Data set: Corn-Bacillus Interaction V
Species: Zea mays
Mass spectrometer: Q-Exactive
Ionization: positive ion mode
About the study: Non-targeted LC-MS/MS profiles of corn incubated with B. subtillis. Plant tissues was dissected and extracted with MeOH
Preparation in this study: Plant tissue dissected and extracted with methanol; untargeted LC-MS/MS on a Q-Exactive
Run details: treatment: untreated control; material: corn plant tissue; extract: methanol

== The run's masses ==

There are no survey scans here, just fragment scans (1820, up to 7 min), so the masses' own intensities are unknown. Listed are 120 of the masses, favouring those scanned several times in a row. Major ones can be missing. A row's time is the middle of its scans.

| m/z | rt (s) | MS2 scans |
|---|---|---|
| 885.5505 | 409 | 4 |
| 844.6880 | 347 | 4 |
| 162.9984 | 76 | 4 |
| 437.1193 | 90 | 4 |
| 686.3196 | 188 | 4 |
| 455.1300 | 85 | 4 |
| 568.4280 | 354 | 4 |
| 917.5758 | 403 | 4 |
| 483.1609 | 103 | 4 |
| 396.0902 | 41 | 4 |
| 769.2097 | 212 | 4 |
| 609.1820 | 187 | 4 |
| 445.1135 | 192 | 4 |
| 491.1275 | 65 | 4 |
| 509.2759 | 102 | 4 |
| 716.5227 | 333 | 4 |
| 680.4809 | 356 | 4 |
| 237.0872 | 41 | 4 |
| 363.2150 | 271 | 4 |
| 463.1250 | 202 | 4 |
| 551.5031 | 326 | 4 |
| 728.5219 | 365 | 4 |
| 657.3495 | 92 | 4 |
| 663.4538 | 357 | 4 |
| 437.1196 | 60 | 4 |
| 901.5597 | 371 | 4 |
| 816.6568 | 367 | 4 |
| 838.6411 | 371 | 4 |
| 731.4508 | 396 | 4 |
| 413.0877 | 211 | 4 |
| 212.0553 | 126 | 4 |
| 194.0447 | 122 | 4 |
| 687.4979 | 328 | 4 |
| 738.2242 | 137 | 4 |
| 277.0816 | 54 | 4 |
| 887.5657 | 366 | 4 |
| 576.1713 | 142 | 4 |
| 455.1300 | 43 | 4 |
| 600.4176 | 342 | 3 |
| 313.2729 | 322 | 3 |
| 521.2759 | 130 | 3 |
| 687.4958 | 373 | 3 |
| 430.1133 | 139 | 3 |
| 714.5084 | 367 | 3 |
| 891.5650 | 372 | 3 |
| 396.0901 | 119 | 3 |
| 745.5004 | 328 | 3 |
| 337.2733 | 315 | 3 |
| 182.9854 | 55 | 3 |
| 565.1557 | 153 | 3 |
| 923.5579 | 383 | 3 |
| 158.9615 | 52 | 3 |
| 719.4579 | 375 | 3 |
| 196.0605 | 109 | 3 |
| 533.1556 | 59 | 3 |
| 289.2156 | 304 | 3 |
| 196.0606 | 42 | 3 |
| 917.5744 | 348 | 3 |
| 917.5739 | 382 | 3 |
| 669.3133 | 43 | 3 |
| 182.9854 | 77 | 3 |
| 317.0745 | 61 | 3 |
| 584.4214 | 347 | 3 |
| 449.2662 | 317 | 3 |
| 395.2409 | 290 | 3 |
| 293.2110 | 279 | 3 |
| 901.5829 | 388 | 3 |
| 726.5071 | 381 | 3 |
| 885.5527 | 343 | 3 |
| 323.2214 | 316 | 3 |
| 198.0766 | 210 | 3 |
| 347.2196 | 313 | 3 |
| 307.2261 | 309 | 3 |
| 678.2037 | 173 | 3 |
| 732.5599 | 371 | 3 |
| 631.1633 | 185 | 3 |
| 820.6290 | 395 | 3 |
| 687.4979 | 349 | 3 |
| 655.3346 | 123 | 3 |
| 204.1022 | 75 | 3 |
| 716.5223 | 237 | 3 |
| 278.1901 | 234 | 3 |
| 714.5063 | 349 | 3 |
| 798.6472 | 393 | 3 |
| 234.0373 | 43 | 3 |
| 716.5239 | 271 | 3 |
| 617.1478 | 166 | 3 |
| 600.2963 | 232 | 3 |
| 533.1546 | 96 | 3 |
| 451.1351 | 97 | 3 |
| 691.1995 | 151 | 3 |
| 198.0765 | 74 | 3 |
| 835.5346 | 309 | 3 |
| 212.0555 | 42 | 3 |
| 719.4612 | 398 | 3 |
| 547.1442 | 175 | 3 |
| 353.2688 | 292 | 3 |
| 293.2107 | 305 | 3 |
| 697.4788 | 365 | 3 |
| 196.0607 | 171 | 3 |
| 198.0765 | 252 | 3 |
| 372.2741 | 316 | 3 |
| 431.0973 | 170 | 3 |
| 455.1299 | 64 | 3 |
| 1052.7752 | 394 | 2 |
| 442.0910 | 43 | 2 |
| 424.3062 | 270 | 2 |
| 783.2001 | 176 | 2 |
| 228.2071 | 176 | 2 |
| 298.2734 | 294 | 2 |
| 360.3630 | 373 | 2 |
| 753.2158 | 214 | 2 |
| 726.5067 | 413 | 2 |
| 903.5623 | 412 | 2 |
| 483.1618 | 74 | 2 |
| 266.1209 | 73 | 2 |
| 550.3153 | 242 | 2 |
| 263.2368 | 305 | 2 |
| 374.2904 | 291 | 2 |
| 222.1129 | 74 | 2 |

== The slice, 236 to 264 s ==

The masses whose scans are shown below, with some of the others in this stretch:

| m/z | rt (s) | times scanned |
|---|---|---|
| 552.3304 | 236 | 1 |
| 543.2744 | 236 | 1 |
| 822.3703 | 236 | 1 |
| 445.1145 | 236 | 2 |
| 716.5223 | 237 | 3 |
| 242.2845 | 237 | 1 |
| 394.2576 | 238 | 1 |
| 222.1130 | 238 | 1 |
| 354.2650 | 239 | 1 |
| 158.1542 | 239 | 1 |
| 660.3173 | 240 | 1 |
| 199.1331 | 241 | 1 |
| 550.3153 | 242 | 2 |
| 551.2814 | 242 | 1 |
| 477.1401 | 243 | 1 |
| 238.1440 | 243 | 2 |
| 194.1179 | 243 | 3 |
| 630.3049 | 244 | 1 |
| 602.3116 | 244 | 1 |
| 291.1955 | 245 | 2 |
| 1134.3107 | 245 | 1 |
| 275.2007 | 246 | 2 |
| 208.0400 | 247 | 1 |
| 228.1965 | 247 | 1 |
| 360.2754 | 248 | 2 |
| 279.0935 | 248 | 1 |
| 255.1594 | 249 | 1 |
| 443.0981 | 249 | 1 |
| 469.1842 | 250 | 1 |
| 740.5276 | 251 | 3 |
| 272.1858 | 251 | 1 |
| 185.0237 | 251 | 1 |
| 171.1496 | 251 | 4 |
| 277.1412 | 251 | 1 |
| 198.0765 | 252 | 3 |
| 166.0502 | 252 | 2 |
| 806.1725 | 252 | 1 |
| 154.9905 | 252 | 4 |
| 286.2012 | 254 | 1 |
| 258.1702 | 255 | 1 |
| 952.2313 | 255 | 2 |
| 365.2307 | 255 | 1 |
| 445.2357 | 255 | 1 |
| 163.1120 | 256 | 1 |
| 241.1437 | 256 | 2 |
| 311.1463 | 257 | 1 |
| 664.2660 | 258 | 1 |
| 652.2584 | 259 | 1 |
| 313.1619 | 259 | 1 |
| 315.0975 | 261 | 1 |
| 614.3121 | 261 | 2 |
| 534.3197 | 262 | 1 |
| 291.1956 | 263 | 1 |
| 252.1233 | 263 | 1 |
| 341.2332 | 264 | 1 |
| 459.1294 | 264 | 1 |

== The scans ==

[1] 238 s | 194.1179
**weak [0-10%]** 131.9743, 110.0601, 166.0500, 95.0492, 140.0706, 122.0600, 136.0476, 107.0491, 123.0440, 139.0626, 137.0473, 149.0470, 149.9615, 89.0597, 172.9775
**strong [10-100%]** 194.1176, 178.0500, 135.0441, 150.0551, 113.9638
C11H16NO2+; most likely C11H15NO2 as [M+H]+. No structure assigned. (p = 0.73).
Annotated peaks:
m/z 194.1176 C11H16NO2+ precursor
m/z 150.0551 C8H8NO2+
m/z 140.0706 C7H10NO2+
m/z 135.0441 C8H7O2+
m/z 123.0440 C7H7O2+
m/z 122.0600 C7H8NO+
m/z 110.0601 C6H8NO+
m/z 107.0491 C7H7O+
m/z 95.0492 C6H7O+

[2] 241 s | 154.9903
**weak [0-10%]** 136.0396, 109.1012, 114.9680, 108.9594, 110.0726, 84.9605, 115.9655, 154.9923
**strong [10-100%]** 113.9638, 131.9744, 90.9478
Likely inorganic or metal-containing ion. (p = 0.80)

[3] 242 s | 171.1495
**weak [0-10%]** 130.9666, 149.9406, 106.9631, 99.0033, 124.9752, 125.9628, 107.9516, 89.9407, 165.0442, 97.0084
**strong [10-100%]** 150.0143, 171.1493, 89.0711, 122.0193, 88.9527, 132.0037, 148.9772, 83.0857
Best ion formula, uncertain: C9H19N2O+. This spectrum alone may not be enough to confirm it. Some main peaks are unassigned, so the spectrum may be mixed.

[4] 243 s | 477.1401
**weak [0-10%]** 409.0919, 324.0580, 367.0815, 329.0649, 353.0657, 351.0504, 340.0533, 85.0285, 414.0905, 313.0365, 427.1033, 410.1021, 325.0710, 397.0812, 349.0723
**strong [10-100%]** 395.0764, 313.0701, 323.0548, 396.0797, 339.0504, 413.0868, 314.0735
Best ion formula, uncertain: C23H25O11+. (p = 0.51).
Annotated peaks:
m/z 427.1033 C22H19O9+
m/z 413.0868 C21H17O9+
m/z 409.0919 C22H17O8+
m/z 395.0764 C21H15O8+
m/z 367.0815 C20H15O7+
m/z 329.0649 C17H13O7+
m/z 313.0701 C17H13O6+
m/z 85.0285 C4H5O2+

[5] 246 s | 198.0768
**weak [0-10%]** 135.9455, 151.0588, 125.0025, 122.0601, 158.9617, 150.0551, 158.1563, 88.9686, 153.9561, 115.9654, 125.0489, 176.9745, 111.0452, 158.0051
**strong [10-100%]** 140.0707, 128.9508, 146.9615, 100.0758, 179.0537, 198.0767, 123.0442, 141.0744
Best ion formula, uncertain: C9H12NO4+. (p = 0.60).
Annotated peaks:
m/z 198.0767 C9H12NO4+ precursor
m/z 150.0551 C8H8NO2+
m/z 140.0707 C7H10NO2+
m/z 123.0442 C7H7O2+
m/z 122.0601 C7H8NO+
m/z 100.0758 C5H10NO+

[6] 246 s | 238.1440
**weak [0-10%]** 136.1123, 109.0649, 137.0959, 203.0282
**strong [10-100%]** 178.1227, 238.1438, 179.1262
C13H20NO3+; most likely C13H19NO3 as [M+H]+. No structure assigned. (p = 0.84).
Annotated peaks:
m/z 238.1438 C13H20NO3+ precursor
m/z 178.1227 C11H16NO+
m/z 136.1123 C9H14N+
m/z 109.0649 C7H9O+

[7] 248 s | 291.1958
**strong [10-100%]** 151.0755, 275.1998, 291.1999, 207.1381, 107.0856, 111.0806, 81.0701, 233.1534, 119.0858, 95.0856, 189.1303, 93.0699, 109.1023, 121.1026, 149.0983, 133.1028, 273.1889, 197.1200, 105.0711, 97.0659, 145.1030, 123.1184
Candidate ion formulas, none certain: C18H27O3+ 0.87. Under C18H27O3+: fragment formulas: 233.1534 C15H21O2+, 207.1381 C13H19O2+, 151.0755 C9H11O2+, 119.0858 C9H11+, 111.0806 C7H11O+, 107.0856 C8H11+, 95.0856 C7H11+, 93.0699 C7H9+, 81.0701 C6H9+. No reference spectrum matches. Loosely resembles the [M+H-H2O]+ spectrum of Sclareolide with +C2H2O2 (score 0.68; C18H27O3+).

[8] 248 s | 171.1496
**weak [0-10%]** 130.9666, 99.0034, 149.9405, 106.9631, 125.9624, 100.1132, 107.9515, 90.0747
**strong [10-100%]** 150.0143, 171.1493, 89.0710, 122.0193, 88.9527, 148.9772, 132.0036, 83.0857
Best ion formula, uncertain: C9H19N2O+. Possibly formed in the source. Some main peaks are unassigned, so the spectrum may be mixed.

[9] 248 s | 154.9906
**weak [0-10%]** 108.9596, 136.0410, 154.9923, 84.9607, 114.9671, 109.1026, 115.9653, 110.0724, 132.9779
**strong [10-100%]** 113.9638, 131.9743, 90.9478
Likely inorganic or metal-containing ion. (p = 0.80)

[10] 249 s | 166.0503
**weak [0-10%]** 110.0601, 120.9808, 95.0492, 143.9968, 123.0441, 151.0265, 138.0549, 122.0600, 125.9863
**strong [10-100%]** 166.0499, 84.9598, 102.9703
Likely calcium adduct ion: CaC2H12N3O3+. (p = 0.59)

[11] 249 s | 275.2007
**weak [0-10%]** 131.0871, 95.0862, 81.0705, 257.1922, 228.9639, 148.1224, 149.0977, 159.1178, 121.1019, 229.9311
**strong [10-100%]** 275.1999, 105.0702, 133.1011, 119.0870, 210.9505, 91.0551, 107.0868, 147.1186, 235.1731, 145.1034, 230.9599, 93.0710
Composition C18H27O2+; not identified further. A better scan would help confirm this.

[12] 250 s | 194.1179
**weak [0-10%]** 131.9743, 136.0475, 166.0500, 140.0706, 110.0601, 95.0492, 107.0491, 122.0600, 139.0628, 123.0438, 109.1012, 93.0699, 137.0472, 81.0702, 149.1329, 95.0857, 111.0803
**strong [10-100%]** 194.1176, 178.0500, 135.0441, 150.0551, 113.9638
C11H16NO2+; most likely C11H15NO2 as [M+H]+. No structure assigned. (p = 0.73).
Annotated peaks:
m/z 194.1176 C11H16NO2+ precursor
m/z 150.0551 C8H8NO2+
m/z 140.0706 C7H10NO2+
m/z 135.0441 C8H7O2+
m/z 123.0438 C7H7O2+
m/z 122.0600 C7H8NO+
m/z 110.0601 C6H8NO+
m/z 107.0491 C7H7O+
m/z 95.0492 C6H7O+

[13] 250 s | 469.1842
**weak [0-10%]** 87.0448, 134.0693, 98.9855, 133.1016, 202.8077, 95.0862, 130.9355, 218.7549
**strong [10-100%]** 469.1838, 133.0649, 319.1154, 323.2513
Best ion formula, uncertain: C24H30NaO8+. (p = 0.54).
Annotated peaks:
m/z 469.1838 C24H30NaO8+ precursor
m/z 319.1154 C15H20NaO6+
m/z 133.1016 C10H13+
m/z 133.0649 C9H9O+
m/z 95.0862 C7H11+
m/z 87.0448 C4H7O2+

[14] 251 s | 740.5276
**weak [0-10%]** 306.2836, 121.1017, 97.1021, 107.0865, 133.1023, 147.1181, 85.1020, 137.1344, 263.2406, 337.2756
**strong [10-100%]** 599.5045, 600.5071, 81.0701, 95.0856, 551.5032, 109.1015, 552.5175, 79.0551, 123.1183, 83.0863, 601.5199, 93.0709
Best ion formula, uncertain: C37H70N7O8+. This spectrum alone may not be enough to confirm it. (p = 0.51).
Annotated peaks:
m/z 600.5071 C32H66N5O5+
m/z 121.1017 C9H13+
m/z 109.1015 C8H13+
m/z 107.0865 C8H11+
m/z 97.1021 C7H13+
m/z 95.0856 C7H11+
m/z 85.1020 C6H13+
m/z 83.0863 C6H11+
m/z 81.0701 C6H9+
m/z 79.0551 C6H7+

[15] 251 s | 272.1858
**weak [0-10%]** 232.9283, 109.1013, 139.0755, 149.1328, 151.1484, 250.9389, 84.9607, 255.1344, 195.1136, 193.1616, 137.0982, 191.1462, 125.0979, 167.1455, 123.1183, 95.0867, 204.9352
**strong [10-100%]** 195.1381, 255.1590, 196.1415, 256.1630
C14H26NO4+; most likely C14H22O4 as [M+NH4]+. No structure assigned. A better scan would help confirm this. (p = 0.90).
Annotated peaks:
m/z 255.1590 C14H23O4+
m/z 195.1381 C12H19O2+
m/z 151.1484 C11H19+
m/z 149.1328 C11H17+
m/z 139.0755 C8H11O2+
m/z 109.1013 C8H13+

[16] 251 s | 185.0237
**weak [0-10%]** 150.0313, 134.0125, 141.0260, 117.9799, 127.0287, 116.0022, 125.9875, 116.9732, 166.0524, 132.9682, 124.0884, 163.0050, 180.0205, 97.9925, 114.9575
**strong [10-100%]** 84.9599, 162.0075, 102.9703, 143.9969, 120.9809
Likely calcium adduct ion: CaC5H9N2O3+. (p = 0.93)

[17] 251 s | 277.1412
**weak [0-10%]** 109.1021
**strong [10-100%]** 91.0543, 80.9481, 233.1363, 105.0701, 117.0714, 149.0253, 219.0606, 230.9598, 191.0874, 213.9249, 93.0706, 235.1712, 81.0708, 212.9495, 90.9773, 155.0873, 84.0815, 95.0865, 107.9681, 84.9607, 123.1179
Comes out with scan 15, and together they fit one molecule, C14H22O4, as [M+NH4]+ there and [M+Na]+ here. Without that clue: Small ions: 105.0701 C8H9+, 91.0543 C7H7+. Possible markers: 91.0543 (benzyl or tropylium). Formula: undetermined. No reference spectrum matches.

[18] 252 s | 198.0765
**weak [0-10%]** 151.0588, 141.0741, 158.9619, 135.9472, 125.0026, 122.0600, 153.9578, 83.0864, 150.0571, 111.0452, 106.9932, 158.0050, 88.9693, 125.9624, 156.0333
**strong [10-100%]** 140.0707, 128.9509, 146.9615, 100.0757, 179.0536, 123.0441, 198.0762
Best ion formula, uncertain: C9H12NO4+. (p = 0.60).
Annotated peaks:
m/z 198.0762 C9H12NO4+ precursor
m/z 140.0707 C7H10NO2+
m/z 123.0441 C7H7O2+
m/z 122.0600 C7H8NO+
m/z 100.0757 C5H10NO+
m/z 83.0864 C6H11+

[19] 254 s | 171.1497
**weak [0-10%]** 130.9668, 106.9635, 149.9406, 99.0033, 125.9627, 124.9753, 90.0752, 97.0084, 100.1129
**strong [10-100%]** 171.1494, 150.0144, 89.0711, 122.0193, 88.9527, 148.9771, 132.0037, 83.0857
Best ion formula, uncertain: C9H19N2O+. This spectrum alone may not be enough to confirm it. Some main peaks are unassigned, so the spectrum may be mixed.

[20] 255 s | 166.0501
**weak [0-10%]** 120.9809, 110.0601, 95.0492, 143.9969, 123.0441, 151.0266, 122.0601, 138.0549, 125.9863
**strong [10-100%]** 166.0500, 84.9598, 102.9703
Likely calcium adduct ion: CaC2H12N3O3+. (p = 0.59)

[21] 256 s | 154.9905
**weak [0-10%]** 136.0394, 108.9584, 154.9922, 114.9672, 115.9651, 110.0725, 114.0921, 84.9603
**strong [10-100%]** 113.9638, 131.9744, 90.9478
Likely inorganic or metal-containing ion. (p = 0.80)

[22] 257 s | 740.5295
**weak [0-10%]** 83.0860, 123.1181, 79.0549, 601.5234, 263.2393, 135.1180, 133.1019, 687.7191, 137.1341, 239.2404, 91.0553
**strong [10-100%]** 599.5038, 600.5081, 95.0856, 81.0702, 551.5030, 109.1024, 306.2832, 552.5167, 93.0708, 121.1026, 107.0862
Small ions: 107.0862 C8H11+, 95.0856 C7H11+, 83.0860 C6H11+, 81.0702 C6H9+, 79.0549 C6H7+. Formula: undetermined. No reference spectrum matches.

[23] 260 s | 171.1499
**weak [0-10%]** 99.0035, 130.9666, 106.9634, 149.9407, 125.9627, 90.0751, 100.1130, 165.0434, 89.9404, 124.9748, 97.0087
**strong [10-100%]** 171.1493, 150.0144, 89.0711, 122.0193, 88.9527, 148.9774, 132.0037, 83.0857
Small ions: 89.0711 C3H9N2O+, 83.0857 C6H11+. Formula: undetermined. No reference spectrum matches.

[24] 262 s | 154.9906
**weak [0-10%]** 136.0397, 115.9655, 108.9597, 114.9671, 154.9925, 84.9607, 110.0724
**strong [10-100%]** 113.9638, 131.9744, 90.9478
Likely inorganic or metal-containing ion. (p = 0.80)

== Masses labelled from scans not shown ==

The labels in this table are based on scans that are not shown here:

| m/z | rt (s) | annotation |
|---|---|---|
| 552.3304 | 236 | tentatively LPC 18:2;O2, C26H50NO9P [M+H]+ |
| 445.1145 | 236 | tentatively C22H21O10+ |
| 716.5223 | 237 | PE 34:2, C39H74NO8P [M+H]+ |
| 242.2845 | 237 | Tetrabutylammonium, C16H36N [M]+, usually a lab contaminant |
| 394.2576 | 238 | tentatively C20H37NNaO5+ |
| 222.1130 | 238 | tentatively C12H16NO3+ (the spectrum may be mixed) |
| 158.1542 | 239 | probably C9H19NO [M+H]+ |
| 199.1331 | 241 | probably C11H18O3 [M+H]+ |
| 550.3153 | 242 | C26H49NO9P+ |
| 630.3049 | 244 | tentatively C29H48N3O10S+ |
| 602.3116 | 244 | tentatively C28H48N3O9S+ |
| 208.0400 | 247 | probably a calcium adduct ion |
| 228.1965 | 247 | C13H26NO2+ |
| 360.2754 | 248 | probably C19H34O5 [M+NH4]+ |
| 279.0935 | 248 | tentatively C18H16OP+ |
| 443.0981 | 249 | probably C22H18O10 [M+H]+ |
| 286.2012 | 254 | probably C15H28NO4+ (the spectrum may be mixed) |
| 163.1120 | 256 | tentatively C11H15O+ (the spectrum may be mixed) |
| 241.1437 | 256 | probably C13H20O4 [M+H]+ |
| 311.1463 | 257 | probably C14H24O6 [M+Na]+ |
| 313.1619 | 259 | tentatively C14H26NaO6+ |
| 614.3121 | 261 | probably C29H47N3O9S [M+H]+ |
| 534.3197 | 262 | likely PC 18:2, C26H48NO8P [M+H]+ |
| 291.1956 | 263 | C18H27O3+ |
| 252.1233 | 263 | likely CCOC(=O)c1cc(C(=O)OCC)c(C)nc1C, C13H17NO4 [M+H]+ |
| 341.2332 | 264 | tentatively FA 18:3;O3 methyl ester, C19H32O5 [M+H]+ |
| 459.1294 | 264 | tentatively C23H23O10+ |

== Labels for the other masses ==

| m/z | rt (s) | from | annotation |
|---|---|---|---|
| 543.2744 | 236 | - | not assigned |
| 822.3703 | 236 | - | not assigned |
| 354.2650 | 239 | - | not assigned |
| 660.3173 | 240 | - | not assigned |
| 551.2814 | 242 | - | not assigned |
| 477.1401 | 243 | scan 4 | tentatively C23H25O11+ |
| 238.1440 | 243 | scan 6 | probably C13H19NO3 [M+H]+ |
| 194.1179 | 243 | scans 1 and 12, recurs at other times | probably C11H15NO2 [M+H]+ (perhaps background, or a peak's tail) |
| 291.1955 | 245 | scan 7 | not assigned |
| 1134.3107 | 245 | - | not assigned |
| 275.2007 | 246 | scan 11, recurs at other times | probably C18H27O2+ (perhaps background, or a peak's tail) |
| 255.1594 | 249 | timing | probably [M+H]+ of the molecule that gives 272.1858 (C14H22O4) |
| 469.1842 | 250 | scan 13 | tentatively C24H30NaO8+ |
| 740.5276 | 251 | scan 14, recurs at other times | tentatively C37H70N7O8+ (perhaps background, or a peak's tail) |
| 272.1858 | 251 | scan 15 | probably C14H22O4 [M+NH4]+ |
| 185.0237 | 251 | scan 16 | probably a calcium adduct ion |
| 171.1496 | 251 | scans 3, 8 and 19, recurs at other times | tentatively C9H19N2O+ (the spectrum may be mixed) (perhaps background, or a peak's tail) |
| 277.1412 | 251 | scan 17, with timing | probably [M+Na]+ of the molecule that gives 272.1858 (C14H22O4) |
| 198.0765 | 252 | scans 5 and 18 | tentatively C9H12NO4+ |
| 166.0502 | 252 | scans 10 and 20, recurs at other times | probably a calcium adduct ion (perhaps background, or a peak's tail) |
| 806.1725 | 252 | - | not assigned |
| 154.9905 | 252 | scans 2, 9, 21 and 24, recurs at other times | probably an inorganic or metal-containing ion (perhaps background, or a peak's tail) |
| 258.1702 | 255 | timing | probably [M+NH4]+ of the molecule that gives 241.1437 (C13H20O4) |
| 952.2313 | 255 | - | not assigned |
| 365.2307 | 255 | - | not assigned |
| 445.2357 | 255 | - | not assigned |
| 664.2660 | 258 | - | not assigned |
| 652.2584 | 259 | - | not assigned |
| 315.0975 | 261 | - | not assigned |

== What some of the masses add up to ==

- At 251 s, 3 masses probably come from one molecule, C14H22O4: 272.1858 [M+NH4]+, 255.1594 [M+H]+ and 277.1412 [M+Na]+.
- At 256 s, 2 masses probably come from one molecule, C13H20O4: 241.1437 [M+H]+ and 258.1702 [M+NH4]+.